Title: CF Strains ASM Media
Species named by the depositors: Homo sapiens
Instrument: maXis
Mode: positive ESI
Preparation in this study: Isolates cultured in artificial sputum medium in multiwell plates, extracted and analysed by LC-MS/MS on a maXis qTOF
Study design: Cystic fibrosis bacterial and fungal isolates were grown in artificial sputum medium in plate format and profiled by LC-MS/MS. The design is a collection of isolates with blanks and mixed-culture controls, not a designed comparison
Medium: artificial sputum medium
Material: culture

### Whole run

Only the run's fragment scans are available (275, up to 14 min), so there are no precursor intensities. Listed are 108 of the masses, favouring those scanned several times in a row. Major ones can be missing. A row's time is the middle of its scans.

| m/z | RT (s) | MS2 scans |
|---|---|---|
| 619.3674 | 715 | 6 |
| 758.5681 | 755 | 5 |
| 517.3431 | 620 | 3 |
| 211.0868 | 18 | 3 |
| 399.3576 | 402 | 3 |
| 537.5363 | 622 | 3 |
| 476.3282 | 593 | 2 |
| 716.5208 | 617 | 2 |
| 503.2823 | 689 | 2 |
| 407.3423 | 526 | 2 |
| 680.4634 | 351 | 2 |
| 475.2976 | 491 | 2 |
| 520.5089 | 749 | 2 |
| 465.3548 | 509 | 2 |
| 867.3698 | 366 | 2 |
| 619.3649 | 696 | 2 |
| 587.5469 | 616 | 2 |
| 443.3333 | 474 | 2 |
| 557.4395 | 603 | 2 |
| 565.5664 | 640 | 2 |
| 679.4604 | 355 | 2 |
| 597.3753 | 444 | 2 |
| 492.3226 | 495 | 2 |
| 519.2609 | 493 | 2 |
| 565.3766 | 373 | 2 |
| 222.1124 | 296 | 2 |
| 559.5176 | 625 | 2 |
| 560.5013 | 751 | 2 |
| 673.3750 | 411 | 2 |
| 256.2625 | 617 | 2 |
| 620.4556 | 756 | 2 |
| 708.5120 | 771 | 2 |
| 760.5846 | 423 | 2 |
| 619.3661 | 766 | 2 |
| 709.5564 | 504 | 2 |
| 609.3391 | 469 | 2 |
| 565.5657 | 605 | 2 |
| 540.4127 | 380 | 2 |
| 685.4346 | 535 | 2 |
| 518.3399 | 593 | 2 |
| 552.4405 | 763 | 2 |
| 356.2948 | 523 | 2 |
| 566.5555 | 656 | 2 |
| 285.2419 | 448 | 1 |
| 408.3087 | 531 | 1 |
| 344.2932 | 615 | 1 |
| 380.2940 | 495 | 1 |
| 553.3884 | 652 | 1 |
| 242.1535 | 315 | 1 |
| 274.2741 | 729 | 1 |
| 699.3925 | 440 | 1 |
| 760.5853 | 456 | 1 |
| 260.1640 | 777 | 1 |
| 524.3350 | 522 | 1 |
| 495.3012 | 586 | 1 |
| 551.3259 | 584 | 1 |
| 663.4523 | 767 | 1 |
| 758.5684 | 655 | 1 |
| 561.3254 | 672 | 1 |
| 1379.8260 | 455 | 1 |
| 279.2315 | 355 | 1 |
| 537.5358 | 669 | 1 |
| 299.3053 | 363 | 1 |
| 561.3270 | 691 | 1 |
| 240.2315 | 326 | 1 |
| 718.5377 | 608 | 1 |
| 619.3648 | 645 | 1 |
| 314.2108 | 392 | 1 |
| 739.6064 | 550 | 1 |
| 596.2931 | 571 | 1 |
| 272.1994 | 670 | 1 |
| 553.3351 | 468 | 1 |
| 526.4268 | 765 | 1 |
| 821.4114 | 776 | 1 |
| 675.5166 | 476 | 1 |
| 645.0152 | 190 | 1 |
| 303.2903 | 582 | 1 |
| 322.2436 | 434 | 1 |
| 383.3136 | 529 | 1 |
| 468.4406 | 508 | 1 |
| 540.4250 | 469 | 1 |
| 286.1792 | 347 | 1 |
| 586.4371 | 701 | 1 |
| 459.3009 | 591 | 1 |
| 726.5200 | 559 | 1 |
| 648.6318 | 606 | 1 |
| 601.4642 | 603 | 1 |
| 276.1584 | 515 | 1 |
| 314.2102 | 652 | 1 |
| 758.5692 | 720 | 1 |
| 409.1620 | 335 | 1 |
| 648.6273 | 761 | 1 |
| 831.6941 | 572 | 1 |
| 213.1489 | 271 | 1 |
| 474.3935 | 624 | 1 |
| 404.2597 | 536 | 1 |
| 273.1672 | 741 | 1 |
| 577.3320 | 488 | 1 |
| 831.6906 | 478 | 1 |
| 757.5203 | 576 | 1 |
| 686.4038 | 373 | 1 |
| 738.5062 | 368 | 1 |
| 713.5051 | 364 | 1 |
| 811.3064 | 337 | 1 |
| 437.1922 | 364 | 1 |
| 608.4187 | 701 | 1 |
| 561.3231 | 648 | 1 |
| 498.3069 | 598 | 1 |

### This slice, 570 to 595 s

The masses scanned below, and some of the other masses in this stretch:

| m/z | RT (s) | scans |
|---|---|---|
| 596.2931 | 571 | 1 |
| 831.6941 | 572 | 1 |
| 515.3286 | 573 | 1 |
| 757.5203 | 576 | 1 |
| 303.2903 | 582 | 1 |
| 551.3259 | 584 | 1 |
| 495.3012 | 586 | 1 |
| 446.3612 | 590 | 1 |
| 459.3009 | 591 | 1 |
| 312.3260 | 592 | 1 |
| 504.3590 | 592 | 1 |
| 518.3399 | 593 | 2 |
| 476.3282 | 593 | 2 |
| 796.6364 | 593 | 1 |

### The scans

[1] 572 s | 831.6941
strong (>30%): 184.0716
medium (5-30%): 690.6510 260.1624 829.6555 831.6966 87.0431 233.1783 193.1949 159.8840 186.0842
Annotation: A weak lead: SM 42:0;O4, C47H97N2O8P, [M+H-H2O]+.
Peaks:
  87.0431: C4H7O2+
  193.1949: C14H25+
  690.6510: C41H89NO4P+
  831.6966: precursor

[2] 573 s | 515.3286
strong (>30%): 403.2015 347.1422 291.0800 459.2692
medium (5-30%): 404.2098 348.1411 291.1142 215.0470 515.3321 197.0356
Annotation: Likely formula C31H47O4P ([M+H]+, ion C31H48O4P+).
Structure candidates for C31H47O4P [M+H]+, most likely first:
  CC(=O)CP(=O)(Oc1ccc(C(C)(C)C)cc1C(C)(C)C)Oc1ccc(C(C)(C)C)cc1C(C)(C)C (in silico): 6%
  CC(C)(C)c1cc2c(c(C(C)(C)C)c1)OP(=O)(O)Oc1c(cc(C(C)(C)C)cc1C(C)(C)C)CCC2: 6%
  something else: 88%
Peaks:
  197.0356: C9H10O3P+
  215.0470: C9H12O4P+
  291.0800: C15H16O4P+
  291.1142: C16H20O3P+
  347.1422: C19H24O4P+
  403.2015: C23H32O4P+
  459.2692: C27H40O4P+ (loss of C4H8)
  515.3321: precursor

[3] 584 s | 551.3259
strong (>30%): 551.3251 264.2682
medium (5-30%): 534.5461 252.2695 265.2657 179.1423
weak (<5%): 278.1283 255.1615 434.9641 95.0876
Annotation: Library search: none. Formula: undetermined.

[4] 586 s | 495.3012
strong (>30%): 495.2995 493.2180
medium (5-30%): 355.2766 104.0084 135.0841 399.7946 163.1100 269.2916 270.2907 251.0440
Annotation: Ion formula probably C29H45NaO3P+. Another ion of the same compound would help confirm this. Much of the strong signal is not assigned to this ion.

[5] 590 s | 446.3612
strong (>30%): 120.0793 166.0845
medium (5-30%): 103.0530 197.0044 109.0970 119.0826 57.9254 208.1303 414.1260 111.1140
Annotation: Likely formula C28H47NO3 ([M+H]+, ion C28H48NO3+). Much of the strong signal is not assigned to this ion.

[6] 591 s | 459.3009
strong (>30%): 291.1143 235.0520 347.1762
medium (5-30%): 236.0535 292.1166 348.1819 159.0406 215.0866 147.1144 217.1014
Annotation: Likely formula C28H43O3P ([M+H]+, ion C28H44O3P+). Likely class: Benzene and substituted derivatives. This scan alone may not settle the call.
Structure candidates for C28H43O3P [M+H]+, most likely first:
  bis(2,4-ditert-butylphenyl) hydrogen phosphite, CC(C)(C)c1ccc(OP(O)Oc2ccc(C(C)(C)C)cc2C(C)(C)C)c(C(C)(C)C)c1: 40%
  bis(3,5-ditert-butylphenyl) hydrogen phosphite, CC(C)(C)c1cc(OP(O)Oc2cc(C(C)(C)C)cc(C(C)(C)C)c2)cc(C(C)(C)C)c1: 3%
  bis(3,4-ditert-butylphenyl) hydrogen phosphite, CC(C)(C)c1ccc(OP(O)Oc2ccc(C(C)(C)C)c(C(C)(C)C)c2)cc1C(C)(C)C: 3%
  something else: 54%
Peaks:
  215.0866: C17H11+
  217.1014: C17H13+
  235.0520: C12H12O3P+
  291.1143: C16H20O3P+
  347.1762: C20H28O3P+

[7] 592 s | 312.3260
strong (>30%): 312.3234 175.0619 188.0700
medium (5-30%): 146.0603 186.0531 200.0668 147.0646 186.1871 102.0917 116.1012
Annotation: Ion formula probably C20H42NO+. This scan alone may not settle the call. Much of the strong signal is not assigned to this ion.

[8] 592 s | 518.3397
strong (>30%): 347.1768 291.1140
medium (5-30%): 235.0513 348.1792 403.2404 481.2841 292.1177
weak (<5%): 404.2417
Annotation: Likely formula C30H45O4P ([M+NH4]+, ion C30H49NO4P+).
Structure candidates for C30H45O4P [M+NH4]+, most likely first:
  CC(=O)OP(Oc1ccc(C(C)(C)C)cc1C(C)(C)C)Oc1ccc(C(C)(C)C)cc1C(C)(C)C (in silico): 20%
  something else: 80%
Peaks:
  235.0513: C12H12O3P+
  291.1140: C16H20O3P+
  347.1768: C20H28O3P+
  403.2404: C24H36O3P+

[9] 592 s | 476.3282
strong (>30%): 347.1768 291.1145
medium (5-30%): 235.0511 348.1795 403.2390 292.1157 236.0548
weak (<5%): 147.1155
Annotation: Elutes with scan 6, and together they fit one molecule, C28H43O3P, as [M+H]+ there and [M+NH4]+ here. [M+NH4]+ of C28H43O3P; best candidate, uncertain: bis(2,4-ditert-butylphenyl) hydrogen phosphite, CC(C)(C)c1ccc(OP(O)Oc2ccc(C(C)(C)C)cc2C(C)(C)C)c(C(C)(C)C)c1. Likely class: Benzene and substituted derivatives.
Structure candidates for C28H43O3P [M+NH4]+, most likely first:
  bis(2,4-ditert-butylphenyl) hydrogen phosphite, CC(C)(C)c1ccc(OP(O)Oc2ccc(C(C)(C)C)cc2C(C)(C)C)c(C(C)(C)C)c1: 57%
  something else: 43%
Peaks:
  235.0511: C12H12O3P+
  291.1145: C16H20O3P+
  347.1768: C20H28O3P+
  403.2390: C24H36O3P+ (loss of C4H11N)

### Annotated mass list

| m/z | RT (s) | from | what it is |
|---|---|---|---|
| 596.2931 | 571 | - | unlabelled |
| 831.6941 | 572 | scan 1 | tentatively SM 42:0;O4, C47H97N2O8P [M+H-H2O]+ |
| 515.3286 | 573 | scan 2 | probably C31H47O4P [M+H]+ |
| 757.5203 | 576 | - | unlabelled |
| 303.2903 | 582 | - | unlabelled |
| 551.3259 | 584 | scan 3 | unlabelled |
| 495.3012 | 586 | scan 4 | tentatively C29H45NaO3P+ (the spectrum may be mixed) |
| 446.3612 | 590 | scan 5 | probably C28H47NO3 [M+H]+ (the spectrum may be mixed) |
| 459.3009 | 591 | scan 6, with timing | probably [M+H]+ of the molecule that gives 476.3282 (C28H43O3P), usually a lab contaminant |
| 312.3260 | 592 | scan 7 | tentatively C20H42NO+ (the spectrum may be mixed) |
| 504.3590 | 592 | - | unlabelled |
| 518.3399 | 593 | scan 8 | probably C30H45O4P [M+NH4]+ |
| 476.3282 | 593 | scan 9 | tentatively bis(2,4-ditert-butylphenyl) hydrogen phosphite, C28H43O3P [M+NH4]+, usually a lab contaminant |
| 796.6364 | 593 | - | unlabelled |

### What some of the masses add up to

- At 593 s, 2 masses probably come from one molecule, tentatively bis(2,4-ditert-butylphenyl) hydrogen phosphite (C28H43O3P), usually a lab contaminant: 476.3282 [M+NH4]+ and 459.3009 [M+H]+.